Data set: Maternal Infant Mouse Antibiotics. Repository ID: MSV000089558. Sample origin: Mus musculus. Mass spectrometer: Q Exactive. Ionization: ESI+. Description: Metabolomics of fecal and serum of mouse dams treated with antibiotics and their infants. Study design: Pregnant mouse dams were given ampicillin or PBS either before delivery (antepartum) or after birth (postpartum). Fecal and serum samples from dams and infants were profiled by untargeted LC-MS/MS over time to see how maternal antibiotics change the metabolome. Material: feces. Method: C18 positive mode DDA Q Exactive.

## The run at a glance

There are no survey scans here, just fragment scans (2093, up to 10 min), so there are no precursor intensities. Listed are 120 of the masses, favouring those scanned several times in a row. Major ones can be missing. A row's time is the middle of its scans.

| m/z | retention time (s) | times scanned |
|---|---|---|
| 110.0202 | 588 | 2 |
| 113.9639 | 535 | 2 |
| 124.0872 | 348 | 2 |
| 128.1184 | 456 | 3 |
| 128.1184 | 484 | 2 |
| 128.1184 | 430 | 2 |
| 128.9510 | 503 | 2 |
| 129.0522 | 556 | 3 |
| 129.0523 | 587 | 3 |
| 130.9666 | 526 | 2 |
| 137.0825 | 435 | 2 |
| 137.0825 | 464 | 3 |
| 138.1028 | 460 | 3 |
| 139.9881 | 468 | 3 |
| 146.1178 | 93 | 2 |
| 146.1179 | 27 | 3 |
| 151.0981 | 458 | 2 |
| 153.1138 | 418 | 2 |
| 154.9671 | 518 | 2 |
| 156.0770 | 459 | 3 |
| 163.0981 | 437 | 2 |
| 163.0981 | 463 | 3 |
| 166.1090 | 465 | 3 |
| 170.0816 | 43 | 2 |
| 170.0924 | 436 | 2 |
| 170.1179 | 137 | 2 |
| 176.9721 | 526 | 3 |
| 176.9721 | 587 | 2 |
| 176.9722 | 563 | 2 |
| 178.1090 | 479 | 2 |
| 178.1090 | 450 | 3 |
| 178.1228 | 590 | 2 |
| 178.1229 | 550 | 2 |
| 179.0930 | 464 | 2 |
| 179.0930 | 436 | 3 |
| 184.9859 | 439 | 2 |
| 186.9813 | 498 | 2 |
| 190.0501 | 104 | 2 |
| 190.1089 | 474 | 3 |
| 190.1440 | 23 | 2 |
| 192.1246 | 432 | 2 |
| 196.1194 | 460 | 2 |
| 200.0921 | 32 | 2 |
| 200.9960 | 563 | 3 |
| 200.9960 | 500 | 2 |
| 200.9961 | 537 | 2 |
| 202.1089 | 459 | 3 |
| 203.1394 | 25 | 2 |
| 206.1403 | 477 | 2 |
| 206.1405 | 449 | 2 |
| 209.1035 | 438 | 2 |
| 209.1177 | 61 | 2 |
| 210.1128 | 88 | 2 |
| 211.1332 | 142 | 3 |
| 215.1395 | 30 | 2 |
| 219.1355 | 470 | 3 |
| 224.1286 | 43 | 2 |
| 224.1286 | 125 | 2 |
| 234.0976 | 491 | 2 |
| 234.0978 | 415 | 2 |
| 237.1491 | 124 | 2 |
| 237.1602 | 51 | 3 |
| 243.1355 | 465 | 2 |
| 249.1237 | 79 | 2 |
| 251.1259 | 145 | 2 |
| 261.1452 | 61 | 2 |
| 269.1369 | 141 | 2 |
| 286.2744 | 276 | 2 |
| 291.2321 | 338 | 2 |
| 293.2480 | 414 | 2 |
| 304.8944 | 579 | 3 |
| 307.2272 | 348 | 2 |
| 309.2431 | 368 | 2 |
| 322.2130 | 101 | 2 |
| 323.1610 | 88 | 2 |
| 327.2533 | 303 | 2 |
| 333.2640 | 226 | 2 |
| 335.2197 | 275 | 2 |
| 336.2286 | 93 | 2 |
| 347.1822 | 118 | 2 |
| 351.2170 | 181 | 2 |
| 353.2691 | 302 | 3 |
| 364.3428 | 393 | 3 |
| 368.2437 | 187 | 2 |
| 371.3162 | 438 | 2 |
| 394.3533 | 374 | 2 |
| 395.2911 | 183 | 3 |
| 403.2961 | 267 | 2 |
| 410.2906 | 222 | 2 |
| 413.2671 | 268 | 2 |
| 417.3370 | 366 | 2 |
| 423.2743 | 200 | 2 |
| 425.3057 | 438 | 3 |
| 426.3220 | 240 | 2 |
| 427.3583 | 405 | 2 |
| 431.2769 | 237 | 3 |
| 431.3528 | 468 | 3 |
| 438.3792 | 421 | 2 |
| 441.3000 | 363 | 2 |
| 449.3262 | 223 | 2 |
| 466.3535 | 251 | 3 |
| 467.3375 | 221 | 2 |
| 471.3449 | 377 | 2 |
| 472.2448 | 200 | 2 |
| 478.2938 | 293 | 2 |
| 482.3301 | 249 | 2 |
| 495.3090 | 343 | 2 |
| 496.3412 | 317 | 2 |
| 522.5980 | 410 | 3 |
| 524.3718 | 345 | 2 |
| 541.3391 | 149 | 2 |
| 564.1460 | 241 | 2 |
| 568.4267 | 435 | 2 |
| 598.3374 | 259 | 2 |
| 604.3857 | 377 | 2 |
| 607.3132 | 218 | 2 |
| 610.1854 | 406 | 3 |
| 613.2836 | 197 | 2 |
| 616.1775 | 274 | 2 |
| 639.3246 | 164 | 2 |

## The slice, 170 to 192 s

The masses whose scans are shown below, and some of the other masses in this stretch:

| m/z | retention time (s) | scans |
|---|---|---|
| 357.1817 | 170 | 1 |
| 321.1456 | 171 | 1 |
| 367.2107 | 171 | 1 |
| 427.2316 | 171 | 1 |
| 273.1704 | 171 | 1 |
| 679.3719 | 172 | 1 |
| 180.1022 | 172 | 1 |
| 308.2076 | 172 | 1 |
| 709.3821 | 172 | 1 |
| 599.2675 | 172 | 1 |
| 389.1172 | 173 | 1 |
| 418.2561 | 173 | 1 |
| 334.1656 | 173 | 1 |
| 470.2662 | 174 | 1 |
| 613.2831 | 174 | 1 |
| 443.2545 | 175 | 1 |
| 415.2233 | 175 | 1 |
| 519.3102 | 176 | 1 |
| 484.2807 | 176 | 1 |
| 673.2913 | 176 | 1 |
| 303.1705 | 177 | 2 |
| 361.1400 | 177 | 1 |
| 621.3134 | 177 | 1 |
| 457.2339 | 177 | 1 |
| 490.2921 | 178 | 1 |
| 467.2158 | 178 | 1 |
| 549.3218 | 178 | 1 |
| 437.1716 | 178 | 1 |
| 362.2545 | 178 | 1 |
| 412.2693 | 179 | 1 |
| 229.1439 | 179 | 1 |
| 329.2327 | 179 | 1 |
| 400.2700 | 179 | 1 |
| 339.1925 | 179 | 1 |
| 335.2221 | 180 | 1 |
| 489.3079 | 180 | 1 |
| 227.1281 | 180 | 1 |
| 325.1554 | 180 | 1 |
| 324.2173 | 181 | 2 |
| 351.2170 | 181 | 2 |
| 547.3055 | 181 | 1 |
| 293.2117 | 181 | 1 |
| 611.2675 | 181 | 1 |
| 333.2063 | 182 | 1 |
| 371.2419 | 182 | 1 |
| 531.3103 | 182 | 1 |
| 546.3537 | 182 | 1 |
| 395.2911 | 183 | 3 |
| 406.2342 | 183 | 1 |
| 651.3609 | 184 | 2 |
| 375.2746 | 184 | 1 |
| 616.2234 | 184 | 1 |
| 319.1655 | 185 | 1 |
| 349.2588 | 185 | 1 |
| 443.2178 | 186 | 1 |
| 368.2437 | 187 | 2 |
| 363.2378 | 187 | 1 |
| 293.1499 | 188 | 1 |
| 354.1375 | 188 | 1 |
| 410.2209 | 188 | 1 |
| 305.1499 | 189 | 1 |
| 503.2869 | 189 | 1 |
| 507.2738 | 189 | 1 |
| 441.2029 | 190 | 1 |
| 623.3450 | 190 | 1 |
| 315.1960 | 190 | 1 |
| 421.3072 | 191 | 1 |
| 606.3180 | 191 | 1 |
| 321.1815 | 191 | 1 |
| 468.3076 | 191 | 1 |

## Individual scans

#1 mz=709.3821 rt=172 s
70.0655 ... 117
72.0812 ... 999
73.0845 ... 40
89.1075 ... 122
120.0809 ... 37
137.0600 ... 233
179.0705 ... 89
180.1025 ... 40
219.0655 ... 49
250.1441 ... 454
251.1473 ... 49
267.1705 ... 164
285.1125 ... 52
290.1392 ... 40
Small ions: 137.0600 C8H9O2+, 89.1075 C4H13N2+, 72.0812 C4H10N+, 70.0655 C4H8N+. Formula: undetermined. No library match.

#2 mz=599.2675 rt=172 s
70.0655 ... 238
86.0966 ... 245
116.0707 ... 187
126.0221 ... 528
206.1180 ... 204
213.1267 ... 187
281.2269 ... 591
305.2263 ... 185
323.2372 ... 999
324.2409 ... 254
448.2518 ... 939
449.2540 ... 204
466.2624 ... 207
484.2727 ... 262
Small ions: 116.0707 C5H10NO2+, 86.0966 C5H12N+, 70.0655 C4H8N+. Possible markers: 86.0966 (leucine or isoleucine immonium), 70.0655 (proline immonium). Formula: undetermined. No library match.

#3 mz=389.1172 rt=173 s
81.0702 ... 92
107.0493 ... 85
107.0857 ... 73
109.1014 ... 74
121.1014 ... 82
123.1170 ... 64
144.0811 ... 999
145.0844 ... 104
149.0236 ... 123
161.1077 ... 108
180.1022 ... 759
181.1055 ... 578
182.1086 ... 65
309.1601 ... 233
Likely formula C19H20N2O5S ([M+H]+, ion C19H21N2O5S+). Confidence 0.87.
Peaks:
81.0702: C6H9+
107.0493: C7H7O+
107.0857: C8H11+
109.1014: C8H13+
123.1170: C9H15+
144.0811: C10H10N+
149.0236: C8H5O3+
161.1077: C10H13N2+
180.1022: C10H14NO2+
181.1055: C11H17S+
309.1601: C19H21N2O2+ (loss of SO3)
Possible structures for C19H20N2O5S [M+H]+ (probability):
O=C(CCc1ccc(OS(=O)(=O)O)cc1)NCCc1c[nH]c2ccccc12 (in silico) 22%
none of these 78%

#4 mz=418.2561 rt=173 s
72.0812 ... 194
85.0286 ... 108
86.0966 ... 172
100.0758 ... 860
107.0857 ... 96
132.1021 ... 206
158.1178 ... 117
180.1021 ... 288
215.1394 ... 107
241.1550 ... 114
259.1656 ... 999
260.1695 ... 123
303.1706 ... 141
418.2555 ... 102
Small ions: 158.1178 C8H16NO2+, 132.1021 C6H14NO2+, 107.0857 C8H11+, 100.0758 C5H10NO+, 86.0966 C5H12N+, 85.0286 C4H5O2+, 72.0812 C4H10N+. Possible markers: 86.0966 (leucine or isoleucine immonium). Formula: undetermined. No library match.

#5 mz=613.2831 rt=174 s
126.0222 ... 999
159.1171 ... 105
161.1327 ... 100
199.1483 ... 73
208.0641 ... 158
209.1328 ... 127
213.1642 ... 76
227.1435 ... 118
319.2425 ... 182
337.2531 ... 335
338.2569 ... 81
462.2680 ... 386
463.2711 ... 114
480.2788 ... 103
Tentatively 3-Sulfocholyltaurine, CC(CCC(=O)NCCS(=O)(=O)O)C1CCC2C3C(O)CC4CC(OS(=O)(=O)O)CCC4(C)C3CC(O)C12C or a related isomer (C26H45NO10S2, [M+NH4]+). Confidence 0.52. Likely class: Steroids and steroid derivatives.
Peaks:
126.0222: C2H8NO3S+
159.1171: C12H15+
161.1327: C12H17+
199.1483: C15H19+
208.0641: C7H14NO4S+
213.1642: C16H21+
227.1435: C16H19O+
Possible structures for C26H45NO10S2 [M+NH4]+ (probability):
3-Sulfocholyltaurine, CC(CCC(=O)NCCS(=O)(=O)O)C1CCC2C3C(O)CC4CC(OS(=O)(=O)O)CCC4(C)C3CC(O)C12C 26%
CC(CCC(=O)NCCS(=O)(=O)O)C1CCC2C3C(OS(=O)(=O)O)CC4CC(O)CCC4(C)C3CC(O)C12C 16%
none of these 58%

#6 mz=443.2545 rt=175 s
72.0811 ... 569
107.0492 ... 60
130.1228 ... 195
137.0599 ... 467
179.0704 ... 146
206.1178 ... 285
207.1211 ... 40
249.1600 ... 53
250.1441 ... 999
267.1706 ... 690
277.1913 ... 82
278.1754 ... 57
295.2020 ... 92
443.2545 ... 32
Likely formula C25H34N2O5 ([M+H]+, ion C25H35N2O5+). Confidence 0.82.
Peaks:
72.0811: C4H10N+
107.0492: C7H7O+
130.1228: C7H16NO+
137.0599: C8H9O2+
179.0704: C10H11O3+
206.1178: C12H16NO2+
249.1600: C14H21N2O2+
250.1441: C14H20NO3+
267.1706: C14H23N2O3+
277.1913: C16H25N2O2+
278.1754: C16H24NO3+
295.2020: C16H27N2O3+
443.2545: C25H35N2O5+ precursor

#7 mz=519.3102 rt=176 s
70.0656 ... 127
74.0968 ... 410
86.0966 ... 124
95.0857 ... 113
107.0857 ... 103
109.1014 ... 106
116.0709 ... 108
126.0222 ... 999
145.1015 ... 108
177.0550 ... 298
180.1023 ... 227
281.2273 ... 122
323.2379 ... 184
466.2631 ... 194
Likely formula C25H43NO7S ([M+NH4]+, ion C25H47N2O7S+). Confidence 0.79.
Peaks:
70.0656: C4H8N+
74.0968: C4H12N+
86.0966: C5H12N+
95.0857: C7H11+
107.0857: C8H11+
109.1014: C8H13+
116.0709: C5H10NO2+
126.0222: C2H8NO3S+
145.1015: C11H13+
177.0550: C10H9O3+
180.1023: C10H14NO2+
281.2273: C21H29+
466.2631: C25H40NO5S+ (loss of 2 H2O + NH3)
Possible structures for C25H43NO7S [M+NH4]+ (probability):
CC(CC(=O)NCCS(=O)(=O)O)C1CCC2C3C(O)C(O)C4CC(O)CCC4(C)C3CCC12C (in silico) 12%
CC(CC(=O)NCCS(=O)(=O)O)C1CCC2C3C(O)CC4CC(O)CCC4(C)C3CC(O)C12C 5%
none of these 83%

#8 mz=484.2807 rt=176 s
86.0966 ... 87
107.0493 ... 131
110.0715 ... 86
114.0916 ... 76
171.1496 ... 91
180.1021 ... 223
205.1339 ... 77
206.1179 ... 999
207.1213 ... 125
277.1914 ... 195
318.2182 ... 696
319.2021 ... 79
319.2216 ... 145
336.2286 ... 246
[M+H]+ of C27H37N3O5; best candidate, uncertain: CC(=O)NCCCCN(CCCNC(=O)CCc1ccc(O)cc1)C(=O)CCc1ccc(O)cc1. A better scan would help confirm this. Confidence 0.60.
Peaks:
86.0966: C5H12N+
107.0493: C7H7O+
110.0715: C5H8N3+
114.0916: C6H12NO+
171.1496: C9H19N2O+
180.1021: C10H14NO2+
205.1339: C12H17N2O+
206.1179: C12H16NO2+
277.1914: C16H25N2O2+
318.2182: C18H28N3O2+
319.2021: C18H27N2O3+
336.2286: C18H30N3O3+
Possible structures for C27H37N3O5 [M+H]+ (probability):
CC(=O)NCCCCN(CCCNC(=O)CCc1ccc(O)cc1)C(=O)CCc1ccc(O)cc1 60%
none of these 40%

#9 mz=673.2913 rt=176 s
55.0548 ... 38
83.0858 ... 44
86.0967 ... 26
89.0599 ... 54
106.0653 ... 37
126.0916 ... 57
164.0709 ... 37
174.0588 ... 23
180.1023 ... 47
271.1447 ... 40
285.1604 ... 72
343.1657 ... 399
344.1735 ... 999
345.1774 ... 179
Small ions: 126.0916 C7H12NO+, 89.0599 C4H9O2+. Formula: undetermined. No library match.

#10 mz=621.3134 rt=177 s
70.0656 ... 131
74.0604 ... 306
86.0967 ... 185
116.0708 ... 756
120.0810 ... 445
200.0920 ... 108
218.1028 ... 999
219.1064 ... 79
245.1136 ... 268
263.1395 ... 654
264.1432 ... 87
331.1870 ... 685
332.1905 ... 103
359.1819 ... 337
Likely formula C30H44N4O10 ([M+H]+, ion C30H45N4O10+). Confidence 0.82.
Peaks:
70.0656: C4H8N+
74.0604: C3H8NO+
86.0967: C5H12N+
116.0708: C5H10NO2+
120.0810: C8H10N+
200.0920: C9H14NO4+
218.1028: C9H16NO5+
245.1136: C10H17N2O5+
263.1395: C14H19N2O3+
331.1870: C15H27N2O6+
359.1819: C16H27N2O7+

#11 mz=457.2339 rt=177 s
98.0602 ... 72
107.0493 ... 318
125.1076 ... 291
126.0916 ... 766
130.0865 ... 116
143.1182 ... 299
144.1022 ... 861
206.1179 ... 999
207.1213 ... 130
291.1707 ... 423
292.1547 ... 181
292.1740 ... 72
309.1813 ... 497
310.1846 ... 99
Tentative composition C25H33N2O6+. Confidence 0.50.
Peaks:
98.0602: C5H8NO+
107.0493: C7H7O+
125.1076: C7H13N2+
126.0916: C7H12NO+
130.0865: C6H12NO2+
143.1182: C7H15N2O+
144.1022: C7H14NO2+
206.1179: C12H16NO2+
291.1707: C16H23N2O3+
292.1547: C16H22NO4+
309.1813: C16H25N2O4+
Possible structures for C25H32N2O6 [M+H]+ (probability):
O=C(O)CCCN(CCCNC(=O)CCc1ccc(O)cc1)C(=O)CCc1ccc(O)cc1 (in silico) 12%
none of these 88%

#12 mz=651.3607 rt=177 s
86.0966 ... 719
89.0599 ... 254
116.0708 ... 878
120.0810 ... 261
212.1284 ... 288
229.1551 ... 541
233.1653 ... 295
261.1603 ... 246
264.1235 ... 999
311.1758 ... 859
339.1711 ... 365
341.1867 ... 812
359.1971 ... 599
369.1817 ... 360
Tentative composition C32H51N4O10+. Confidence 0.64.
Peaks:
86.0966: C5H12N+
89.0599: C4H9O2+
116.0708: C5H10NO2+
120.0810: C8H10N+
212.1284: C11H18NO3+
229.1551: C11H21N2O3+
233.1653: C14H21N2O+
261.1603: C15H21N2O2+
264.1235: C14H18NO4+
311.1758: C19H23N2O2+
339.1711: C20H23N2O3+
341.1867: C20H25N2O3+
359.1971: C20H27N2O4+
369.1817: C21H25N2O4+

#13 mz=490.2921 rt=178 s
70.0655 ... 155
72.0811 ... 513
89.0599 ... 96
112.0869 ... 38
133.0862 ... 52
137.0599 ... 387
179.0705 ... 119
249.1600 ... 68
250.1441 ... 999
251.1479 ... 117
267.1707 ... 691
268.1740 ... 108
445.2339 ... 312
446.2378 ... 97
Tentative composition C26H40N3O6+. Confidence 0.55.
Peaks:
70.0655: C4H8N+
72.0811: C4H10N+
137.0599: C8H9O2+
179.0705: C10H11O3+
249.1600: C14H21N2O2+
250.1441: C14H20NO3+
267.1707: C14H23N2O3+
445.2339: C24H33N2O6+ (loss of C2H7N)

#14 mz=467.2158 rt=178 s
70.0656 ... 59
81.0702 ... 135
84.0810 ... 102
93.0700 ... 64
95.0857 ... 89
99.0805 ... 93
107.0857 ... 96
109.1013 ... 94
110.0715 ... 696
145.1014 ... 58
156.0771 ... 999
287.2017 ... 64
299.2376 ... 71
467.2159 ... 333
Ion formula C24H32N2NaO6+; adduct and structure open. Another ion of the same compound would help confirm this.

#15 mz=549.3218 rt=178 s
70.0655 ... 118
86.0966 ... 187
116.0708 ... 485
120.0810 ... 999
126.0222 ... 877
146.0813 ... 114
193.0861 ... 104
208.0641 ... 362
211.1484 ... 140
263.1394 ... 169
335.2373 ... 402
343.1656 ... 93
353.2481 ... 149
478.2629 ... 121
Tentative composition C26H49N2O8S+. Another ion of the same compound would help confirm this. Confidence 0.77.
Peaks:
70.0655: C4H8N+
86.0966: C5H12N+
116.0708: C5H10NO2+
120.0810: C8H10N+
126.0222: C2H8NO3S+
146.0813: C6H12NO3+
193.0861: C11H13O3+
208.0641: C7H14NO4S+
211.1484: C16H19+
263.1394: C14H19N2O3+
478.2629: C26H40NO5S+

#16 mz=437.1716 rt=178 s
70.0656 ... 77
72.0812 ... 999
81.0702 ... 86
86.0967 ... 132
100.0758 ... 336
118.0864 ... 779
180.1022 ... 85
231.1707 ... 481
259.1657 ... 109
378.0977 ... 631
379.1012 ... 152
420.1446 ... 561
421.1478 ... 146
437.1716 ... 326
Tentative composition C24H25N2O6+. A better scan would help confirm this. Confidence 0.78.
Peaks:
70.0656: C4H8N+
72.0812: C4H10N+
81.0702: C6H9+
86.0967: C5H12N+
100.0758: C5H10NO+
118.0864: C5H12NO2+
180.1022: C10H14NO2+
378.0977: C21H16NO6+ (loss of C3H9N)
420.1446: C24H22NO6+ (loss of NH3)
437.1716: C24H25N2O6+ precursor

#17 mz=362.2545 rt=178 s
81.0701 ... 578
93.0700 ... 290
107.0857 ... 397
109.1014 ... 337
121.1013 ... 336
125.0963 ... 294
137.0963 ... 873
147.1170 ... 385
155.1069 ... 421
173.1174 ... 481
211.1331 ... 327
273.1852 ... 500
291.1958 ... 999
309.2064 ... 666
Likely formula C18H32O6 ([M+NH4]+, ion C18H36NO6+). Confidence 0.99.
Peaks:
81.0701: C6H9+
93.0700: C7H9+
107.0857: C8H11+
109.1014: C8H13+
125.0963: C8H13O+
137.0963: C9H13O+
147.1170: C11H15+
155.1069: C9H15O2+
173.1174: C9H17O3+
273.1852: C18H25O2+
291.1958: C18H27O3+
309.2064: C18H29O4+ (loss of 2 H2O + NH3)
Possible structures for C18H32O6 [M+NH4]+ (probability):
delta14-10-PhytoF, CCC(O)C=CC1OC(C(O)CCCCCCCC(=O)O)CC1O 13%
delta14-9-PhytoF, CCC(O)C=CC(O)C1CC(O)C(CCCCCCCC(=O)O)O1 9%
delta10-13-PhytoF, CCC1OC(C(O)C=CC(O)CCCCCCCC(=O)O)CC1O 4%
FA 18:2+4O, CCC(O)C1CC(O)C(C=CC(O)CCCCCCCC(=O)O)O1 4%
none of these 70%

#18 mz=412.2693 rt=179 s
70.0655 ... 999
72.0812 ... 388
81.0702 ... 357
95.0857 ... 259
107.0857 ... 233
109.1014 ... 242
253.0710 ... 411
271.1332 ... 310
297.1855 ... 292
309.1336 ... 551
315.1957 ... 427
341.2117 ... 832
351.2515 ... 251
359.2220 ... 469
Small ions: 109.1014 C8H13+, 107.0857 C8H11+, 95.0857 C7H11+, 81.0702 C6H9+, 72.0812 C4H10N+, 70.0655 C4H8N+. Possible markers: 70.0655 (proline immonium). Candidate ion formulas, none certain: C22H38NO6+ 0.35. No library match.

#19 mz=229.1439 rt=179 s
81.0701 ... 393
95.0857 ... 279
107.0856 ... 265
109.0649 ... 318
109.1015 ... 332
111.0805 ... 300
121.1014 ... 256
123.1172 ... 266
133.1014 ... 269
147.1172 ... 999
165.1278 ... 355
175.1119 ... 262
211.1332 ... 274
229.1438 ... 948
Tentatively the lipid FA 12:2;O2 (C12H20O4, [M+H]+). Confidence 0.64.
Peaks:
81.0701: C6H9+
95.0857: C7H11+
107.0856: C8H11+
109.0649: C7H9O+
109.1015: C8H13+
111.0805: C7H11O+
123.1172: C9H15+
133.1014: C10H13+
147.1172: C11H15+
165.1278: C11H17O+ (loss of CH2O2 + H2O)
175.1119: C12H15O+ (loss of 3 H2O)
211.1332: C12H19O3+ (loss of H2O)
229.1438: C12H21O4+ precursor

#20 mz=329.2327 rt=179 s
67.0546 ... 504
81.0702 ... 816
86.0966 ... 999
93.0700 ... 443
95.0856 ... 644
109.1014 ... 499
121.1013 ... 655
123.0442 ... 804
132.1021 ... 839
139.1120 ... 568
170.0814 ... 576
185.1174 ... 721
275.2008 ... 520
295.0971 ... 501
Losses from the precursor: 3 H2O to 275.2008. Small ions: 139.1120 C9H15O+, 123.0442 C7H7O2+, 109.1014 C8H13+, 95.0856 C7H11+, 93.0700 C7H9+, 86.0966 C5H12N+, 81.0702 C6H9+, 67.0546 C5H7+. Possible markers: 86.0966 (leucine or isoleucine immonium). Formula: undetermined. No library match.

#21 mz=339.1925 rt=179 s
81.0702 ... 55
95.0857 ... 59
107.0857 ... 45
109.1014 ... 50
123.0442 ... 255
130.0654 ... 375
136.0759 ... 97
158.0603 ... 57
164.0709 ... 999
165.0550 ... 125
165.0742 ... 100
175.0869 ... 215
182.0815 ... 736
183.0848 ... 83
Small ions: 136.0759 C8H10NO+, 130.0654 C9H8N+, 123.0442 C7H7O2+, 95.0857 C7H11+, 81.0702 C6H9+. Possible markers: 130.0654 (indole methylene). Candidate ion formulas, none certain: C17H27N2O5+ 0.15. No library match.

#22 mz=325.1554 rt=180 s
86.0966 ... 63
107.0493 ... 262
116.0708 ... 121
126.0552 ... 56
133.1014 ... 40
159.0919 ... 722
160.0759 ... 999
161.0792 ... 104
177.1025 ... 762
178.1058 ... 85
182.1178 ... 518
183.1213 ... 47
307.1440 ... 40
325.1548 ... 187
[M+H]+ of C19H20N2O3; best candidate, uncertain: O=C(CCc1ccc(O)cc1)NCCc1c[nH]c2ccc(O)cc12. Confidence 0.56. Likely class: Indoles and derivatives.
Peaks:
86.0966: C5H12N+
107.0493: C7H7O+
116.0708: C5H10NO2+
126.0552: C6H8NO2+
133.1014: C10H13+
159.0919: C10H11N2+
160.0759: C10H10NO+
177.1025: C10H13N2O+
182.1178: C10H16NO2+
307.1440: C19H19N2O2+ (loss of H2O)
325.1548: C19H21N2O3+ precursor
Possible structures for C19H20N2O3 [M+H]+ (probability):
O=C(CCc1ccc(O)cc1)NCCc1c[nH]c2ccc(O)cc12 56%
none of these 44%

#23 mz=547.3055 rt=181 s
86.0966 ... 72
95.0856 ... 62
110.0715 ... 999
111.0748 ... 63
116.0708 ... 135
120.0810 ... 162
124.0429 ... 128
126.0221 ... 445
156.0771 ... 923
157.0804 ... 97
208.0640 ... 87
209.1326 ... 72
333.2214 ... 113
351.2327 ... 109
Tentative composition C26H47N2O8S+.

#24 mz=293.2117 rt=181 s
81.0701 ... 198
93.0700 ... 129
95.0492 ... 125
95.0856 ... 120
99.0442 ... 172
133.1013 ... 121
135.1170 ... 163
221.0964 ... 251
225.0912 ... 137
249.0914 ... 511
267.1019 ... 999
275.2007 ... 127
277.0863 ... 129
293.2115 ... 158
Ion formula C18H29O3+; adduct and structure open. Some main peaks are unassigned, so the spectrum may be mixed.

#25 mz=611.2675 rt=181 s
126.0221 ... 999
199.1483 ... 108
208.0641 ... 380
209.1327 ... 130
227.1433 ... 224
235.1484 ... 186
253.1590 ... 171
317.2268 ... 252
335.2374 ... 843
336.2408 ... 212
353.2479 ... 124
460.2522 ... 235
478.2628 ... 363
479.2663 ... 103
Likely formula C26H43NO10S2 ([M+NH4]+, ion C26H47N2O10S2+). Confidence 0.82. Likely class: Steroids and steroid derivatives.
Peaks:
126.0221: C2H8NO3S+
199.1483: C15H19+
208.0641: C7H14NO4S+
227.1433: C16H19O+

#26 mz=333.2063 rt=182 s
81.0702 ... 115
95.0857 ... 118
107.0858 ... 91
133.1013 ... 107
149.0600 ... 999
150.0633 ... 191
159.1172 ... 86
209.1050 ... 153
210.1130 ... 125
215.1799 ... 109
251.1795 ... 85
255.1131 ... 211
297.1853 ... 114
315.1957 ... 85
Likely formula C20H28O4 ([M+H]+, ion C20H29O4+). Confidence 0.76.
Peaks:
81.0702: C6H9+
95.0857: C7H11+
107.0858: C8H11+
133.1013: C10H13+
149.0600: C9H9O2+
159.1172: C12H15+
215.1799: C16H23+
251.1795: C19H23+
297.1853: C20H25O2+ (loss of 2 H2O)
315.1957: C20H27O3+ (loss of H2O)

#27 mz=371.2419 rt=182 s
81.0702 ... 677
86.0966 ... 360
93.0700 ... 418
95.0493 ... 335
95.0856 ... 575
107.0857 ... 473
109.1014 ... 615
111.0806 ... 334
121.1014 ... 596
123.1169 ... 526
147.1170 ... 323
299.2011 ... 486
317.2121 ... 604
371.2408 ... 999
Small ions: 147.1170 C11H15+, 123.1169 C9H15+, 111.0806 C7H11O+, 109.1014 C8H13+, 107.0857 C8H11+, 95.0856 C7H11+, 95.0493 C6H7O+, 93.0700 C7H9+, 86.0966 C5H12N+, 81.0702 C6H9+. Possible markers: 86.0966 (leucine or isoleucine immonium). Formula: undetermined. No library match.

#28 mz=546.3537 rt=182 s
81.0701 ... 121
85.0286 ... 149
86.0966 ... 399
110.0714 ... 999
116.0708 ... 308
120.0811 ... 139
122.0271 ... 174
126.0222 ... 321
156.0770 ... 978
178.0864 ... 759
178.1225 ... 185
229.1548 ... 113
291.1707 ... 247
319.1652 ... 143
Tentative composition C26H54NNaO7P+. This spectrum alone may not be enough to confirm it. Confidence 0.55.
Peaks:
81.0701: C6H9+
85.0286: C4H5O2+
86.0966: C5H12N+
116.0708: C5H10NO2+
120.0811: C8H10N+
178.0864: C10H12NO2+
178.1225: C11H16NO+
291.1707: C12H29NaO4P+
319.1652: C13H29NaO5P+

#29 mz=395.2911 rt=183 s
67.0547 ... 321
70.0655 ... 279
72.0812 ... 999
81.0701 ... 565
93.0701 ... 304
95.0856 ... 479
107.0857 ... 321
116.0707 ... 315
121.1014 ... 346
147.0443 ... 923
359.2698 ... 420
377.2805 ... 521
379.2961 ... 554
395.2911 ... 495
Likely formula C22H38N2O4 ([M+H]+, ion C22H39N2O4+). Confidence 0.88.
Peaks:
67.0547: C5H7+
70.0655: C4H8N+
72.0812: C4H10N+
81.0701: C6H9+
93.0701: C7H9+
95.0856: C7H11+
107.0857: C8H11+
116.0707: C5H10NO2+
147.0443: C9H7O2+
359.2698: C22H35N2O2+ (loss of 2 H2O)
377.2805: C22H37N2O3+ (loss of H2O)
395.2911: C22H39N2O4+ precursor

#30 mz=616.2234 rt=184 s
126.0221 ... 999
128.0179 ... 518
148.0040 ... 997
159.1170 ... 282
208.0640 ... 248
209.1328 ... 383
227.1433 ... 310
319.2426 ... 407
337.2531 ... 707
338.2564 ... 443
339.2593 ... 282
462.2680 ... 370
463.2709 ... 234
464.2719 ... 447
Appears at about the same time as scan 25, and the two masses fit one molecule, C26H43NO10S2, as [M+NH4]+ there and [M+Na]+ here. The ion is then C26H43NNaO10S2+.
Peaks:
126.0221: C2H8NO3S+
159.1170: C12H15+
208.0640: C7H14NO4S+
227.1433: C16H19O+
319.2426: C24H31+
337.2531: C24H33O+

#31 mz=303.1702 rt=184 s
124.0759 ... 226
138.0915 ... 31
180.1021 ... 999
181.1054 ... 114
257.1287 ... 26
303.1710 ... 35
Tentative composition C17H23N2O3+. Confidence 0.53.
Peaks:
124.0759: C7H10NO+
180.1021: C10H14NO2+
303.1710: C17H23N2O3+ precursor

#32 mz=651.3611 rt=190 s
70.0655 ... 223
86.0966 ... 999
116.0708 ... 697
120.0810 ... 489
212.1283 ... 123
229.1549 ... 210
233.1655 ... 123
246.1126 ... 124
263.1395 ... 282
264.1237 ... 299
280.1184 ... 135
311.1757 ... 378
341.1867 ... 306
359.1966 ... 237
Small ions: 120.0810 C8H10N+, 116.0708 C5H10NO2+, 86.0966 C5H12N+, 70.0655 C4H8N+. Possible markers: 120.0810 (phenylalanine immonium), 86.0966 (leucine or isoleucine immonium), 70.0655 (proline immonium). Candidate ion formulas, none certain: C32H51N4O10+ 0.31. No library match.

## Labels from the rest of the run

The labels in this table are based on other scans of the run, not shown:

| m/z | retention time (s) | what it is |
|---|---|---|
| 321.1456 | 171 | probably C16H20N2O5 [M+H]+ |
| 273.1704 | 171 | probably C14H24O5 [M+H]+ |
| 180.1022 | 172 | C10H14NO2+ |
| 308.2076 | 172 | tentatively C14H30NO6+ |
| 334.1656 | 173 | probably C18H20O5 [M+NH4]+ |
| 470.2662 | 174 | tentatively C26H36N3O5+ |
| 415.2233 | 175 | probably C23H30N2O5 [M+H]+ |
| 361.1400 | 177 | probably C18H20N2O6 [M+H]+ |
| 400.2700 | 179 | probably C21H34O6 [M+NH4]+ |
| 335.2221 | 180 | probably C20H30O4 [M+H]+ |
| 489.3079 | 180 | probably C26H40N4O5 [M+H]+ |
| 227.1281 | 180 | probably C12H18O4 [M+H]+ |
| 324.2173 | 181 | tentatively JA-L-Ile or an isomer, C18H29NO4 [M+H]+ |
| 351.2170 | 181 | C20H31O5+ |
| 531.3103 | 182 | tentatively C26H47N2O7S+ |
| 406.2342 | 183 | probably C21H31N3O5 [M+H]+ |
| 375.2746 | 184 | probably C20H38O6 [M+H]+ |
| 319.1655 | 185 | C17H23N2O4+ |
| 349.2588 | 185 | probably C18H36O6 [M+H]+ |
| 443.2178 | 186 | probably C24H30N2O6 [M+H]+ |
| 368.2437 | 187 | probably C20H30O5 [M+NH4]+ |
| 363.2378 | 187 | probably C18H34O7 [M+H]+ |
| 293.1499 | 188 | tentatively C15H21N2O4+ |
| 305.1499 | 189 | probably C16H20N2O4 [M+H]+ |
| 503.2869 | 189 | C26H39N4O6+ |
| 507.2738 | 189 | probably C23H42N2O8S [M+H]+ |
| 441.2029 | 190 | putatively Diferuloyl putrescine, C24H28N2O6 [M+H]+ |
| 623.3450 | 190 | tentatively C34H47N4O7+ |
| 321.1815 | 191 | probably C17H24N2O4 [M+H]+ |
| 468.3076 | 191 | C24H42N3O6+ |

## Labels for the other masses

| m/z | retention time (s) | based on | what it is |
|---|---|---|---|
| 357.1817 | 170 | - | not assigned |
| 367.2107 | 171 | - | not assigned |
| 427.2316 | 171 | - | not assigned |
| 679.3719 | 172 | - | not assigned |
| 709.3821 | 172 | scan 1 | not assigned |
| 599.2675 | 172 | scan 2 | not assigned |
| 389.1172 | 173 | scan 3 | probably C19H20N2O5S [M+H]+ |
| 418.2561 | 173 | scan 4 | not assigned |
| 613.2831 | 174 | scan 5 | tentatively 3-Sulfocholyltaurine or an isomer, C26H45NO10S2 [M+NH4]+ |
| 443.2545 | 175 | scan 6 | probably C25H34N2O5 [M+H]+ |
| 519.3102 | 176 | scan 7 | probably C25H43NO7S [M+NH4]+ |
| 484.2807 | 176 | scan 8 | tentatively CC(=O)NCCCCN(CCCNC(=O)CCc1ccc(O)cc1)C(=O)CCc1ccc(O)cc1, C27H37N3O5 [M+H]+ |
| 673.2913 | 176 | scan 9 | not assigned |
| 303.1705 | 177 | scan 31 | tentatively C17H23N2O3+ |
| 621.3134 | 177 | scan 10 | probably C30H44N4O10 [M+H]+ |
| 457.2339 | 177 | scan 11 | tentatively C25H33N2O6+ |
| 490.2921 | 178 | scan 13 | tentatively C26H40N3O6+ |
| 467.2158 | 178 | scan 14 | probably C24H32N2NaO6+ |
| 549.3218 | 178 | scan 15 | tentatively C26H49N2O8S+ |
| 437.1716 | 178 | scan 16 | tentatively C24H25N2O6+ |
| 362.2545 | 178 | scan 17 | probably C18H32O6 [M+NH4]+ |
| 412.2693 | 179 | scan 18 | not assigned |
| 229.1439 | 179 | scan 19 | tentatively FA 12:2;O2, C12H20O4 [M+H]+ |
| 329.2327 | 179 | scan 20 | not assigned |
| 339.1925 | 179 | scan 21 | not assigned |
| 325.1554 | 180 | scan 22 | tentatively O=C(CCc1ccc(O)cc1)NCCc1c[nH]c2ccc(O)cc12, C19H20N2O3 [M+H]+ |
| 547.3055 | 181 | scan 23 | tentatively C26H47N2O8S+ |
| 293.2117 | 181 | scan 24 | probably C18H29O3+ (the spectrum may be mixed) |
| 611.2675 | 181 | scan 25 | probably C26H43NO10S2 [M+NH4]+ |
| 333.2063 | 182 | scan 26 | probably C20H28O4 [M+H]+ |
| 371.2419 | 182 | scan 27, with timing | probably [M+Na]+ of the molecule that gives 349.2588 (C18H36O6) |
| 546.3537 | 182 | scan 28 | tentatively C26H54NNaO7P+ |
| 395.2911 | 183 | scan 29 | probably C22H38N2O4 [M+H]+ |
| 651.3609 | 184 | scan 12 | tentatively C32H51N4O10+ |
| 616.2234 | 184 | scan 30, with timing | probably [M+Na]+ of the molecule that gives 611.2675 (C26H43NO10S2) |
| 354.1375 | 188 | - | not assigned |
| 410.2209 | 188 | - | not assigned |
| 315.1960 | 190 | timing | probably [M+H-2H2O]+ of the molecule that gives 368.2437 (C20H30O5) |
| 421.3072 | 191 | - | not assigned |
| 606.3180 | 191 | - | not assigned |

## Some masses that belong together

- At 181 s, 2 masses probably come from one molecule, C26H43NO10S2: 611.2675 [M+NH4]+ and 616.2234 [M+Na]+.
- At 185 s, 2 masses probably come from one molecule, C18H36O6: 349.2588 [M+H]+ and 371.2419 [M+Na]+.
- At 187 s, 2 masses probably come from one molecule, C20H30O5: 368.2437 [M+NH4]+ and 315.1960 [M+H-2H2O]+.